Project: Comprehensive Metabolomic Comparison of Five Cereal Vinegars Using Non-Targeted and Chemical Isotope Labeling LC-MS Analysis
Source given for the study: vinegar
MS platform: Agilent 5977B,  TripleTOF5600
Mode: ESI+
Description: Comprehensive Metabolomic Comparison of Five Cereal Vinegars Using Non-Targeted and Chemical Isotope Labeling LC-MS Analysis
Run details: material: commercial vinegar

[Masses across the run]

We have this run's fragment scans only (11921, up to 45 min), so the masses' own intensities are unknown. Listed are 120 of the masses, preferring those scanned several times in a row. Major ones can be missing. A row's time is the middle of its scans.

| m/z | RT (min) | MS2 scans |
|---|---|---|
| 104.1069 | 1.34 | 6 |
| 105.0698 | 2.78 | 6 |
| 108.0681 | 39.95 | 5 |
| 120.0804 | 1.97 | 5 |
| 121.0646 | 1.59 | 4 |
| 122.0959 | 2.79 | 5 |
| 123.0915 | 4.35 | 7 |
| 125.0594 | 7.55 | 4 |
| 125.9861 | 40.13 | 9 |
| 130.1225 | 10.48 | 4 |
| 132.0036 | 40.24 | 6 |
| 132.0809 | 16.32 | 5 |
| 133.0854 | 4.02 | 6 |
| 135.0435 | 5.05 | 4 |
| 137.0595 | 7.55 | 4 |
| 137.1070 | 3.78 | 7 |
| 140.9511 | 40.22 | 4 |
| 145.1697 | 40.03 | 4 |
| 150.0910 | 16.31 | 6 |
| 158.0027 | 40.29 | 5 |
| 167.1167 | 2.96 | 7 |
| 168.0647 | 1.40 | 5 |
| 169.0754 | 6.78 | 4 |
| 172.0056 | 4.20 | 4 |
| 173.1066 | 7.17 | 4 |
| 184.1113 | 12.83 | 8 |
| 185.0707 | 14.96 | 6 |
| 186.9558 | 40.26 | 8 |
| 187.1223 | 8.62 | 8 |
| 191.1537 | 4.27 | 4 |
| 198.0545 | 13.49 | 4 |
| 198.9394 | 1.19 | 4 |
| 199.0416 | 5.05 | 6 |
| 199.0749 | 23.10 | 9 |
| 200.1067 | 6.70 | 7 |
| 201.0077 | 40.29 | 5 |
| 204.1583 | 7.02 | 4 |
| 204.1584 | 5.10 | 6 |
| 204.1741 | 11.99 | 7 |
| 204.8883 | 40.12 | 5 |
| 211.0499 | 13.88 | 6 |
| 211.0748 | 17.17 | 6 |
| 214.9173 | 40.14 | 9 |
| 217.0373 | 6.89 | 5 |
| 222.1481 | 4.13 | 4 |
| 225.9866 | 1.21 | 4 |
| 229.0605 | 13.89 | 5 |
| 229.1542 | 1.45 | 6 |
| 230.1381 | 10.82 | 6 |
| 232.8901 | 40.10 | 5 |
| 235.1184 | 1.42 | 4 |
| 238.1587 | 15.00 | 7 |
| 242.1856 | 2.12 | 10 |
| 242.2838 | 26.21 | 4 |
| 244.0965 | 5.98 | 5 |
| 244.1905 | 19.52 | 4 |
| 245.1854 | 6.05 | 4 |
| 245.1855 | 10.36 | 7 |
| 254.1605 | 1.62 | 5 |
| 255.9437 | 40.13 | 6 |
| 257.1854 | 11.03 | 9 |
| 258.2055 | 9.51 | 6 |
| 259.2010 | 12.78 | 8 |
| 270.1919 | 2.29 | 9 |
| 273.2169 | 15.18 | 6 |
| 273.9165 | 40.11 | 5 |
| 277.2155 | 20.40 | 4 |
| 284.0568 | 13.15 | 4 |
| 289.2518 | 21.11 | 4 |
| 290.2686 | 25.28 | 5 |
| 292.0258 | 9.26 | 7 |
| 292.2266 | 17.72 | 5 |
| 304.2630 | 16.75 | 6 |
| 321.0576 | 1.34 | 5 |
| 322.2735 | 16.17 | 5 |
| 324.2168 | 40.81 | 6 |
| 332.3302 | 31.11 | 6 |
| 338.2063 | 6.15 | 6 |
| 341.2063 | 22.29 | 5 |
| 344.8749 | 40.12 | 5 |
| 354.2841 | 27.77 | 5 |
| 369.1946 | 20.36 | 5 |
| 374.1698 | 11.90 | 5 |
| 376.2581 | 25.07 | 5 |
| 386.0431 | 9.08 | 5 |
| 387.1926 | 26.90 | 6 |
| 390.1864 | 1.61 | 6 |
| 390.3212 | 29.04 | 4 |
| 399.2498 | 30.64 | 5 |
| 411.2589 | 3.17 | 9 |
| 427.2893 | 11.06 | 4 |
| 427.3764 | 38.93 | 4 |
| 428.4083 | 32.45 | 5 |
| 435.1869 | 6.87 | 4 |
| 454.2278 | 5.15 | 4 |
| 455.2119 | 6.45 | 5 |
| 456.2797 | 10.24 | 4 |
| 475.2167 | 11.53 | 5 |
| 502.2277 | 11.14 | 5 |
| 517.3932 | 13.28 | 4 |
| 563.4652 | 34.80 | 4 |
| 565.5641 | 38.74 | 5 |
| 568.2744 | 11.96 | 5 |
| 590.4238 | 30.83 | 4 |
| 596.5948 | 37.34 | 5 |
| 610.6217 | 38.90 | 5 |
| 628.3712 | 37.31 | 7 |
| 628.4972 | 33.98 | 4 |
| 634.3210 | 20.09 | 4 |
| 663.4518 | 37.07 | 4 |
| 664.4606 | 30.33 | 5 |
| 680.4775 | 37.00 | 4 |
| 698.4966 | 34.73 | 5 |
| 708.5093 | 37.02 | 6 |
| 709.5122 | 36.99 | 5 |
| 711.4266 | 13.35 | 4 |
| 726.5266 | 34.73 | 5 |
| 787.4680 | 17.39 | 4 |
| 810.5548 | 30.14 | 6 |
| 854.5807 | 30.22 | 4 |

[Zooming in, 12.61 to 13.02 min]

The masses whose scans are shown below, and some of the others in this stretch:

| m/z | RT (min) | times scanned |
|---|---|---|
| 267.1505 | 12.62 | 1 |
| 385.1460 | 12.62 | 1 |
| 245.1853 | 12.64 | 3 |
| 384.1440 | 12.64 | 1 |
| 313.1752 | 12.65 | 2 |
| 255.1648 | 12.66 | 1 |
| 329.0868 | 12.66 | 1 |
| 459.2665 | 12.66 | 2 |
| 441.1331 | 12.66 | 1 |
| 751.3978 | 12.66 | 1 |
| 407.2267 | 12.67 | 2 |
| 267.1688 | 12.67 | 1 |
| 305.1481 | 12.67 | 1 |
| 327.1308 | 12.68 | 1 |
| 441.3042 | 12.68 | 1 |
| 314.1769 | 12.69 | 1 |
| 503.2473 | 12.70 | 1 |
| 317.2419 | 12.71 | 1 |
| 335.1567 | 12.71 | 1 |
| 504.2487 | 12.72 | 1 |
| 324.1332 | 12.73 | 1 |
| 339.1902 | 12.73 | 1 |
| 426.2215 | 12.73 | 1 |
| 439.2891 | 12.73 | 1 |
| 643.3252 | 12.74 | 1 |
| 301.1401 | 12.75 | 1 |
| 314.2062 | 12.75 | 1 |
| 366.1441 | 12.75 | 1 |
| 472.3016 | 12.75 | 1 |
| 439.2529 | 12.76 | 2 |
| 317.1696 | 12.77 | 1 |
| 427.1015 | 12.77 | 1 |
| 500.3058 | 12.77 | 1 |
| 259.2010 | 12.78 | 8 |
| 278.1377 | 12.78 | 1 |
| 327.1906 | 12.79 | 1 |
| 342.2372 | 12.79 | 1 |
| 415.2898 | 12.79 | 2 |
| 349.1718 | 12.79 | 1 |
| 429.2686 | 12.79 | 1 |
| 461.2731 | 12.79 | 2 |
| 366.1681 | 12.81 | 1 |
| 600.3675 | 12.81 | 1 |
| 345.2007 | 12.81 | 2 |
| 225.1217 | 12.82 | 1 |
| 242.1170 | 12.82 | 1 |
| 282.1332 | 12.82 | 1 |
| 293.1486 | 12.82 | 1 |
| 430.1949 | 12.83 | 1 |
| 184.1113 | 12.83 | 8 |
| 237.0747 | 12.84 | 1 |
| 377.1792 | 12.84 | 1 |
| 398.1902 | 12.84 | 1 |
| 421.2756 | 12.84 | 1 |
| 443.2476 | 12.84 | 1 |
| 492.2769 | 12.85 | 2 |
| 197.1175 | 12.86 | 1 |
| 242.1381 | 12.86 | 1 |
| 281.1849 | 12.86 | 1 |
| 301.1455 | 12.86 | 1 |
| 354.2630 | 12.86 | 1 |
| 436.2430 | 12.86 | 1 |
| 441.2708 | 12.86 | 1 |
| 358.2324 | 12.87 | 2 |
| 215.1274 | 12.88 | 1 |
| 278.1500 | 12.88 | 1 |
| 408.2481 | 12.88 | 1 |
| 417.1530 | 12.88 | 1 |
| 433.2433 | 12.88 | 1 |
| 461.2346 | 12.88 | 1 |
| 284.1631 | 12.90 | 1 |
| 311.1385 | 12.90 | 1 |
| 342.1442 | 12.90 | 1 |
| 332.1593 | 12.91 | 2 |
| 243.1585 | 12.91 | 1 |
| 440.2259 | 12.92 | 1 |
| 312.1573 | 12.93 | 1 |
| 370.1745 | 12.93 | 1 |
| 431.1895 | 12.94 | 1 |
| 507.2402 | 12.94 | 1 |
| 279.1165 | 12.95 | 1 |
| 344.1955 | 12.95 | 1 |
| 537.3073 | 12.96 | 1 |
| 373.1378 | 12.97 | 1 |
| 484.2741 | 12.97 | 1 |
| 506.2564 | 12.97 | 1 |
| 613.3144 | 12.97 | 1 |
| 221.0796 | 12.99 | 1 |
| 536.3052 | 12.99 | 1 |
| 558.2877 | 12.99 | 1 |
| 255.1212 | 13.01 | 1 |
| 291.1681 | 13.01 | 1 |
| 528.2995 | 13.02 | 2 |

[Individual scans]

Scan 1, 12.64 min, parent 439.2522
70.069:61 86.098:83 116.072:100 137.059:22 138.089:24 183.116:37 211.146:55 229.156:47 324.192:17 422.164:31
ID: By mass alone: 116.072 C5H10NO2+.

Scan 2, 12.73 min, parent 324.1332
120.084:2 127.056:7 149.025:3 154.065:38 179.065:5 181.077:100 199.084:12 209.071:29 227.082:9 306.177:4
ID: Tentatively Cc1nc(C(=O)N2CCCC2C(=O)O)cc2c1[nH]c1ccccc12 (C18H17N3O3, [M+H]+).
Peaks: 227.082: C13H11N2O2+ (C5H7NO lost); 209.071: C13H9N2O+; 181.077: C12H9N2+; 154.065: C11H8N+
Possible structures for C18H17N3O3 [M+H]+ (probability): Cc1nc(C(=O)N2CCCC2C(=O)O)cc2c1[nH]c1ccccc12 0.54; other 0.46

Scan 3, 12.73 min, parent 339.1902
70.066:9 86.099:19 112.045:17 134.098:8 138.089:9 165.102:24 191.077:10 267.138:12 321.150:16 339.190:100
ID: By mass alone: 70.066 C4H8N+.

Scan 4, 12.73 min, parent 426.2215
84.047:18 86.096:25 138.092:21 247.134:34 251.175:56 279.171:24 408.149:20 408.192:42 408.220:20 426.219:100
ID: By mass alone: 138.092 C8H12NO+, 86.096 C5H12N+.

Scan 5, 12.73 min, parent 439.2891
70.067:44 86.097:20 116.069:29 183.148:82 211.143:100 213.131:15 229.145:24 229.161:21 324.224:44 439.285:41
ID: Ion formula C22H39N4O5+; adduct and structure open. A better scan would help confirm this.

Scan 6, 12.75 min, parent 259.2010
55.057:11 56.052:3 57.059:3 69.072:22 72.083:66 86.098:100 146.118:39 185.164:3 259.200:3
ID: Ion formula C13H27N2O3+; adduct and structure open. A better scan would help confirm this.

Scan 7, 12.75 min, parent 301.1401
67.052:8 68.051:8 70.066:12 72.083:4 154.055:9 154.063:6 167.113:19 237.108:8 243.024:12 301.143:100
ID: By mass alone: 70.066 C4H8N+, 68.051 C4H6N+.

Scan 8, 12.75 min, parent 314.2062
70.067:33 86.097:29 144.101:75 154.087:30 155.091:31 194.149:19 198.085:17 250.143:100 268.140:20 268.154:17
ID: Best ion formula, uncertain: C15H28N3O4+.
Peaks: 268.154: C14H22NO4+ (CH6N2 lost); 250.143: C14H20NO3+; 194.149: C7H20N3O3+; 154.087: C8H12NO2+; 144.101: C7H14NO2+; 86.097: C5H12N+

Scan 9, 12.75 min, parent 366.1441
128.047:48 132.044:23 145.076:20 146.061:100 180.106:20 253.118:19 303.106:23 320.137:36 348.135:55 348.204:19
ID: C20H20N3O4+; most likely C20H19N3O4 as [M+H]+. No structure assigned.
Peaks: 348.135: C20H18N3O3+ (H2O lost); 320.137: C19H18N3O2+ (CH2O2 lost); 146.061: C9H8NO+; 145.076: C9H9N2+; 132.044: C8H6NO+

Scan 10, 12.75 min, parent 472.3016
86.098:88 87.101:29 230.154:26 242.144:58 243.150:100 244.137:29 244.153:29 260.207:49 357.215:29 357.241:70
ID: Best ion formula, uncertain: C22H40N5O6+. The selected precursor is its M+2 isotope peak.

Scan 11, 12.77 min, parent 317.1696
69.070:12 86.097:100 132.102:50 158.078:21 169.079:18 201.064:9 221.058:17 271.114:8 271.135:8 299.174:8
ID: By mass alone: 86.097 C5H12N+, 69.070 C5H9+. Ranked ion formulas (unconfirmed): C14H25N2O6+, score 0.09.

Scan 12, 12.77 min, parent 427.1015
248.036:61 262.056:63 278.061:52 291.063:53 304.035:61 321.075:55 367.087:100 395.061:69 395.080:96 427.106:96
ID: No annotation.

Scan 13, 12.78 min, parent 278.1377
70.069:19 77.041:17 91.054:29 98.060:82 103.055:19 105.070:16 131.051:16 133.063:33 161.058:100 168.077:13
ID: C15H20NO4+; most likely C15H19NO4 as [M+H]+. No structure assigned.

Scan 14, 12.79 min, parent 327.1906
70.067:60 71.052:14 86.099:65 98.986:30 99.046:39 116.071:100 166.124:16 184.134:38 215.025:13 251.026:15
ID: By mass alone: 166.124 C10H16NO+, 116.071 C5H10NO2+.

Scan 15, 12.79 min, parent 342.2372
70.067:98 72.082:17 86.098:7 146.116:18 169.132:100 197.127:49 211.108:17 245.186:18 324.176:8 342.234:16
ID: Best ion formula, uncertain: C17H32N3O4+. A better scan would help confirm this.

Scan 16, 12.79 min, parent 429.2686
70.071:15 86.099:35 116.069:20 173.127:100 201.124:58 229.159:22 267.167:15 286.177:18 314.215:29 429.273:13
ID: Best ion formula, uncertain: C20H37N4O6+.

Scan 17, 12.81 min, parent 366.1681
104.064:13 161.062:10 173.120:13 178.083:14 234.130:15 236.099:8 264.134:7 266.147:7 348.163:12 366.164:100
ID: Not annotated.

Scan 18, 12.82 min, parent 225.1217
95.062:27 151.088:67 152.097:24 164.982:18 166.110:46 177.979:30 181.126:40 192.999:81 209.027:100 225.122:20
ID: Best ion formula, uncertain: C11H17N2O3+. May be an in-source fragment. Some main peaks are unassigned, so the spectrum may be mixed.

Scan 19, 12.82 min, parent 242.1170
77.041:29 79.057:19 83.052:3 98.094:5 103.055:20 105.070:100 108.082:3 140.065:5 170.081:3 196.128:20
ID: Ranked ion formulas (unconfirmed): C15H16NO2+, score 0.69. Top candidate: [M+H]+ of C15H15NO2. Under C15H16NO2+: fragment formulas: 105.070 C8H9+, 103.055 C8H7+. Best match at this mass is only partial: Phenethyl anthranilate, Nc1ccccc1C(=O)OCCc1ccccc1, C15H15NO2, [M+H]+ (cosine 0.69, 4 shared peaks).

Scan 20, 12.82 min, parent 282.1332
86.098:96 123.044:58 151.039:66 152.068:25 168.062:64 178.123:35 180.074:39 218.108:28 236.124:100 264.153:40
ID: Not annotated.

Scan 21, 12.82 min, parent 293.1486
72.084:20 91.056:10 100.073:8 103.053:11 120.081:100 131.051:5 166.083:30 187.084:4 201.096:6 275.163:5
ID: Best ion formula, uncertain: C15H21N2O4+. This spectrum alone may not be enough to confirm it.
Peaks: 120.081: C8H10N+

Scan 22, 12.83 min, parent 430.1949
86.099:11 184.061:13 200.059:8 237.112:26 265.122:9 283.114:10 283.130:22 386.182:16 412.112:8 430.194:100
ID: Best ion formula, uncertain: C20H29N3NaO6+. This ion alone may not settle the call.
Peaks: 430.194: C20H29N3NaO6+ precursor; 386.182: C19H27N2NaO5+•; 283.114: C12H20NaO6+; 265.122: C18H17O2+; 237.112: C13H17O4+; 184.061: C8H10NO4+

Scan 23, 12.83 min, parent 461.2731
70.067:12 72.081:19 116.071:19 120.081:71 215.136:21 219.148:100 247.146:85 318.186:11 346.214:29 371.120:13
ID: C24H37N4O5+; most likely C24H36N4O5 as [M+H]+. No structure assigned.
Peaks: 346.214: C19H28N3O3+; 318.186: C22H24NO+; 247.146: C14H19N2O2+; 219.148: C13H19N2O+; 120.081: C8H10N+; 116.071: C5H10NO2+; 72.081: C4H10N+
Possible structures for C24H36N4O5 [M+H]+ (probability): CC(C)C(NC(=O)C(N)Cc1ccccc1)C(=O)NC(C(=O)N1CCCC1C(=O)O)C(C)C (in silico) 0.13; CC(C)C(N)C(=O)NC(Cc1ccccc1)C(=O)NC(C(=O)N1CCCC1C(=O)O)C(C)C (in silico) 0.03; other 0.84

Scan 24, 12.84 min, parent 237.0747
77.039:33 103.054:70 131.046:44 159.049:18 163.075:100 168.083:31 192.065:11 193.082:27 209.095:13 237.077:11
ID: C12H13O5+; most likely C12H12O5 as [M+H]+. No structure assigned.
Peaks: 237.077: C12H13O5+ precursor; 163.075: C10H11O2+ (C2H2O3 lost); 103.054: C8H7+; 77.039: C6H5+

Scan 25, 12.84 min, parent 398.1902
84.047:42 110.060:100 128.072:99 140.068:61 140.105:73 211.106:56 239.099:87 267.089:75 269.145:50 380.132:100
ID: By mass alone: 128.072 C6H10NO2+.

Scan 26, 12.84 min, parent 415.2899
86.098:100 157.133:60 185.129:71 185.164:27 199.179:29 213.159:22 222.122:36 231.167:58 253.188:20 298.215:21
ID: Best ion formula, uncertain: C20H39N4O5+.
Peaks: 253.188: C9H25N4O4+; 222.122: C11H16N3O2+; 213.159: C11H21N2O2+; 185.164: C10H21N2O+; 185.129: C9H17N2O2+; 157.133: C8H17N2O+; 86.098: C5H12N+

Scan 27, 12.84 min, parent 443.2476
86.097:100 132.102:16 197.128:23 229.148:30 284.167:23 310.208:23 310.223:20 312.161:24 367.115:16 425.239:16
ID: Losses from the precursor: H2O to 425.239. By mass alone: 86.097 C5H12N+.

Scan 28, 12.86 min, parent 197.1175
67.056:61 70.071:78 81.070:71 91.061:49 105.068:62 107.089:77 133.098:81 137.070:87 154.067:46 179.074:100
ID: Best ion formula, uncertain: C11H17O3+. Some main peaks are unassigned, so the spectrum may be mixed.

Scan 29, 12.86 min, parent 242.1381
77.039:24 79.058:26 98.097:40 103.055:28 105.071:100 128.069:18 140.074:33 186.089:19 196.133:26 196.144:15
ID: Ion formula C12H20NO4+; adduct and structure open.
Peaks: 196.133: C11H18NO2+ (CH2O2 lost); 105.071: C8H9+; 103.055: C8H7+; 98.097: C6H12N+; 77.039: C6H5+

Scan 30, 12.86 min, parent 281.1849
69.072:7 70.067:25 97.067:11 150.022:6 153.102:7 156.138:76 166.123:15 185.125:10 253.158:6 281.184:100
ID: Best ion formula, uncertain: C15H25N2O3+. A better scan would help confirm this.
Peaks: 281.184: C15H25N2O3+ precursor; 166.123: C10H16NO+; 156.138: C9H18NO+; 153.102: C8H13N2O+

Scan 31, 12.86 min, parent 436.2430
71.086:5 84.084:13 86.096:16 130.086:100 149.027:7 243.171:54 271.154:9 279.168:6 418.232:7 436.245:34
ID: C22H34N3O6+; most likely C22H33N3O6 as [M+H]+. No structure assigned.
Peaks: 436.245: C22H34N3O6+ precursor; 418.232: C22H32N3O5+ (H2O lost); 271.154: C14H23O5+; 243.171: C12H23N2O3+; 130.086: C6H12NO2+; 86.096: C5H12N+; 71.086: C5H11+

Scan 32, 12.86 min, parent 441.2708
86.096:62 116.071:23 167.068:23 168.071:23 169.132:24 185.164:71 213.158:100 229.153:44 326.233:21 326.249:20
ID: By mass alone: 116.071 C5H10NO2+, 86.096 C5H12N+.

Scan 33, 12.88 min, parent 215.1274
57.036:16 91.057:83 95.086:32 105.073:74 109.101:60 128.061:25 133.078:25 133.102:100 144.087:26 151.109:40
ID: C11H19O4+; most likely C11H18O4 as [M+H]+. No structure assigned. Some main peaks are unassigned, so the spectrum may be mixed.

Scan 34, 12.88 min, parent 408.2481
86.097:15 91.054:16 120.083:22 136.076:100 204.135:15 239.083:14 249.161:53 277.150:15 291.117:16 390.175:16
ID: C21H34N3O5+; most likely C21H33N3O5 as [M+H]+. No structure assigned.
Peaks: 249.161: C14H21N2O2+; 136.076: C8H10NO+; 91.054: C7H7+; 86.097: C5H12N+
Possible structures for C21H33N3O5 [M+H]+ (probability): Tyr-Leu-Leu, CC(C)CC(NC(=O)C(CC(C)C)NC(=O)C(N)Cc1ccc(O)cc1)C(=O)O 0.15; Neurotensin 11-13, CCC(C)C(NC(=O)C(N)Cc1ccc(O)cc1)C(=O)NC(CC(C)C)C(=O)O 0.10; Tyr-Ile-Ile, CCC(C)C(NC(=O)C(NC(=O)C(N)Cc1ccc(O)cc1)C(C)CC)C(=O)O 0.09; Tyr-Leu-Ile, CCC(C)C(NC(=O)C(CC(C)C)NC(=O)C(N)Cc1ccc(O)cc1)C(=O)O 0.06; Leu-Tyr-Ile, CCC(C)C(NC(=O)C(Cc1ccc(O)cc1)NC(=O)C(N)CC(C)C)C(=O)O 0.05; other 0.55

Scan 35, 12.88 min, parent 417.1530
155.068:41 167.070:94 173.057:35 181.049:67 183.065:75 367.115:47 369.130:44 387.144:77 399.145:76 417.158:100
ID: Ion formula C22H25O8+; adduct and structure open.
Peaks: 417.158: C22H25O8+ precursor; 399.145: C22H23O7+ (H2O lost); 387.144: C21H23O7+ (CH2O lost); 367.115: C21H19O6+; 183.065: C9H11O4+; 181.049: C9H9O4+; 167.070: C9H11O3+

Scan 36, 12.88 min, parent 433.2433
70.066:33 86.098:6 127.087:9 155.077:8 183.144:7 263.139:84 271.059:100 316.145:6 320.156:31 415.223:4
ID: Best ion formula, uncertain: C22H33N4O5+.

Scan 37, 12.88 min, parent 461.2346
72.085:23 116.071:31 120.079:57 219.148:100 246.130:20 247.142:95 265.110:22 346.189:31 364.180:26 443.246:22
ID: By mass alone: 116.071 C5H10NO2+.

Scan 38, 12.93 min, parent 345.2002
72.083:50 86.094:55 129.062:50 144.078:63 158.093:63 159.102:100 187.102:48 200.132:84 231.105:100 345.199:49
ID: C19H26N3O3+; most likely C19H25N3O3 as [M+H]+. No structure assigned. The selected precursor is its M+1 isotope peak.

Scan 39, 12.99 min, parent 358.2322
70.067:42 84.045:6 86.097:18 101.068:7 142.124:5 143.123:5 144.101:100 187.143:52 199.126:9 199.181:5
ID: C17H32N3O5+; most likely C17H31N3O5 as [M+H]+. No structure assigned. Class: Carboxylic acids and derivatives.
Peaks: 199.181: C11H23N2O+; 187.143: C9H19N2O2+; 144.101: C7H14NO2+; 142.124: C8H16NO+; 86.097: C5H12N+; 84.045: C4H6NO+

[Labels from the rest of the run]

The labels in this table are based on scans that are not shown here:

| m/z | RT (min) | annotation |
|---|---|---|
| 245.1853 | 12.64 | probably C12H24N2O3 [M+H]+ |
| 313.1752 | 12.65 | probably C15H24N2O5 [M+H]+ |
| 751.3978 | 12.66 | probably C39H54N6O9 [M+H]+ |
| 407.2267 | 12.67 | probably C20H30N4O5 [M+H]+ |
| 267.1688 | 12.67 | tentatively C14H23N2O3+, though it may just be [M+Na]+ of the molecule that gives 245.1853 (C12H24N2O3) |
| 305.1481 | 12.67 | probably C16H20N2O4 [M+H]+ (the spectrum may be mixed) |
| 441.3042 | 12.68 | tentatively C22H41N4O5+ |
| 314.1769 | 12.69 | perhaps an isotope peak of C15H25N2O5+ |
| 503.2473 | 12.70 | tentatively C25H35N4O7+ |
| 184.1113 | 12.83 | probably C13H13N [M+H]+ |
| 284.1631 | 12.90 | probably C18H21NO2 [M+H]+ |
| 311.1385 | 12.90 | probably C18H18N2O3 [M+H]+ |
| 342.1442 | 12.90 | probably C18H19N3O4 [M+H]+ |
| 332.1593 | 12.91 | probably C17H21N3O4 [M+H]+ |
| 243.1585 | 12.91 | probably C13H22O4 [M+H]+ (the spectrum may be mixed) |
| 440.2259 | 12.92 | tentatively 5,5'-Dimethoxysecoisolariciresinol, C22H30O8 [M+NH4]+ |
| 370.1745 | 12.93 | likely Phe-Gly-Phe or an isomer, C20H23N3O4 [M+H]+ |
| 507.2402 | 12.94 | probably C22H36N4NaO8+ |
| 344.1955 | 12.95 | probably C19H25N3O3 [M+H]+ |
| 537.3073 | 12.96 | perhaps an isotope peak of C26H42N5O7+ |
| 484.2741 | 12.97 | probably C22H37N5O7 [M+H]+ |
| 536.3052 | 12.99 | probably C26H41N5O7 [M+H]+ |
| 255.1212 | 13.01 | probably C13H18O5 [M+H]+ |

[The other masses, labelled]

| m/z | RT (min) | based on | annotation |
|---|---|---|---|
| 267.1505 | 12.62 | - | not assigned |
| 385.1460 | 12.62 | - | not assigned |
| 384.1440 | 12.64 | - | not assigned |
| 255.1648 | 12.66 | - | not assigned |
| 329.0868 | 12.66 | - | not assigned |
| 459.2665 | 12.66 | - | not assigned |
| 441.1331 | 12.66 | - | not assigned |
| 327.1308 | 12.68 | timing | probably [M+Na]+ of the molecule that gives 305.1481 (C16H20N2O4) |
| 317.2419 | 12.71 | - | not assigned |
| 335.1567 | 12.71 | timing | probably [M+Na]+ of the molecule that gives 313.1752 (C15H24N2O5) |
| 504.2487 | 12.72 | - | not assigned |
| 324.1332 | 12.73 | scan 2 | tentatively Cc1nc(C(=O)N2CCCC2C(=O)O)cc2c1[nH]c1ccccc12, C18H17N3O3 [M+H]+ |
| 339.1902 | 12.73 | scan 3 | not assigned |
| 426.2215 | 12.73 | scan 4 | not assigned |
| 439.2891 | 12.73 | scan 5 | probably C22H39N4O5+ |
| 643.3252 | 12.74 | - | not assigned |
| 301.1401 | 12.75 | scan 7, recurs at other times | not assigned (perhaps background, or a peak's tail) |
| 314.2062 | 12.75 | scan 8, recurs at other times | tentatively C15H28N3O4+ (perhaps background, or a peak's tail) |
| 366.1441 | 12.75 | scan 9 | probably C20H19N3O4 [M+H]+ |
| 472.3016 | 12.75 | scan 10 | perhaps an isotope peak of C22H40N5O6+ |
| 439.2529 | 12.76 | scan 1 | not assigned |
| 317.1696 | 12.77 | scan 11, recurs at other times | not assigned (perhaps background, or a peak's tail) |
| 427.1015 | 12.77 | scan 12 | not assigned |
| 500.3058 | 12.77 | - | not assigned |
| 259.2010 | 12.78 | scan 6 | probably C13H27N2O3+ |
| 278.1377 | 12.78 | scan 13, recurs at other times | probably C15H19NO4 [M+H]+ (perhaps background, or a peak's tail) |
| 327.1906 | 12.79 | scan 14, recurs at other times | not assigned (perhaps background, or a peak's tail) |
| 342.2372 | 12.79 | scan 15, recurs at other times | tentatively C17H32N3O4+ (perhaps background, or a peak's tail) |
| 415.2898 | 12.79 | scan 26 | tentatively C20H39N4O5+ |
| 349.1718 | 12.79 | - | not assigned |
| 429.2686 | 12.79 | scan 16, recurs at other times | tentatively C20H37N4O6+ (perhaps background, or a peak's tail) |
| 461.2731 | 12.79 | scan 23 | probably C24H36N4O5 [M+H]+ |
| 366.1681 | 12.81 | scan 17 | not assigned |
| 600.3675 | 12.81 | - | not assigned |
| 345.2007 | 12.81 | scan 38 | perhaps an isotope peak of C19H26N3O3+ |
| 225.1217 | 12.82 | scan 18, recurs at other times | tentatively C11H17N2O3+ (the spectrum may be mixed) (perhaps background, or a peak's tail) |
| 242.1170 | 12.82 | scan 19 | not assigned |
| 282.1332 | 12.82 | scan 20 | not assigned |
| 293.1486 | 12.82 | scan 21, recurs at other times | tentatively C15H21N2O4+ (perhaps background, or a peak's tail) |
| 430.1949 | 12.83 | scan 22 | tentatively C20H29N3NaO6+ |
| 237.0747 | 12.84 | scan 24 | probably C12H12O5 [M+H]+ |
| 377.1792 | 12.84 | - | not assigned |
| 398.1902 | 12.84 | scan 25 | not assigned |
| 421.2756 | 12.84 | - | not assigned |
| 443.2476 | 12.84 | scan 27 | not assigned |
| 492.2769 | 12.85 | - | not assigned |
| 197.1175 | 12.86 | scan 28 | tentatively C11H17O3+ (the spectrum may be mixed) |
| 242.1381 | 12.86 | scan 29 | C12H20NO4+ |
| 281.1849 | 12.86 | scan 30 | tentatively C15H25N2O3+ |
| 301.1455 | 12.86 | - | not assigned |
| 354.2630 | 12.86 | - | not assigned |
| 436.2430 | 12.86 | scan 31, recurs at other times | probably C22H33N3O6 [M+H]+ (perhaps background, or a peak's tail) |
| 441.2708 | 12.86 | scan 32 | not assigned |
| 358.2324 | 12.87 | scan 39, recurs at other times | probably C17H31N3O5 [M+H]+ (perhaps background, or a peak's tail) |
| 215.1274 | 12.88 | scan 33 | probably C11H18O4 [M+H]+ (the spectrum may be mixed) |
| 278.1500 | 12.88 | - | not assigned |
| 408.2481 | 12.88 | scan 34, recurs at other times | probably C21H33N3O5 [M+H]+ (perhaps background, or a peak's tail) |
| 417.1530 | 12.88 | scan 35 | C22H25O8+ |
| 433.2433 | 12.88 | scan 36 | tentatively C22H33N4O5+ |
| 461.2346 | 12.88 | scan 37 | not assigned |
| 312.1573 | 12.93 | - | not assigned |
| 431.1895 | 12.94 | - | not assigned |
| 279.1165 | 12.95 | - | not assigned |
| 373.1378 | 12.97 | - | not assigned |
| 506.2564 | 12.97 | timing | probably [M+Na]+ of the molecule that gives 484.2741 (C22H37N5O7) |
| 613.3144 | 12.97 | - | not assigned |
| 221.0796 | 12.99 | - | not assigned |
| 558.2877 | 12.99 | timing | probably [M+Na]+ of the molecule that gives 536.3052 (C26H41N5O7) |
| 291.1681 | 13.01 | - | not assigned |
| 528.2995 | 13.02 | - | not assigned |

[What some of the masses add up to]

- At 12.65 min, 2 masses probably come from one molecule, C15H24N2O5: 313.1752 [M+H]+ and 335.1567 [M+Na]+.
- At 12.67 min, 2 masses probably come from one molecule, C16H20N2O4: 305.1481 [M+H]+ and 327.1308 [M+Na]+.
- At 12.97 min, 2 masses probably come from one molecule, C22H37N5O7: 484.2741 [M+H]+ and 506.2564 [M+Na]+.
- At 12.99 min, 2 masses probably come from one molecule, C26H41N5O7: 536.3052 [M+H]+ and 558.2877 [M+Na]+.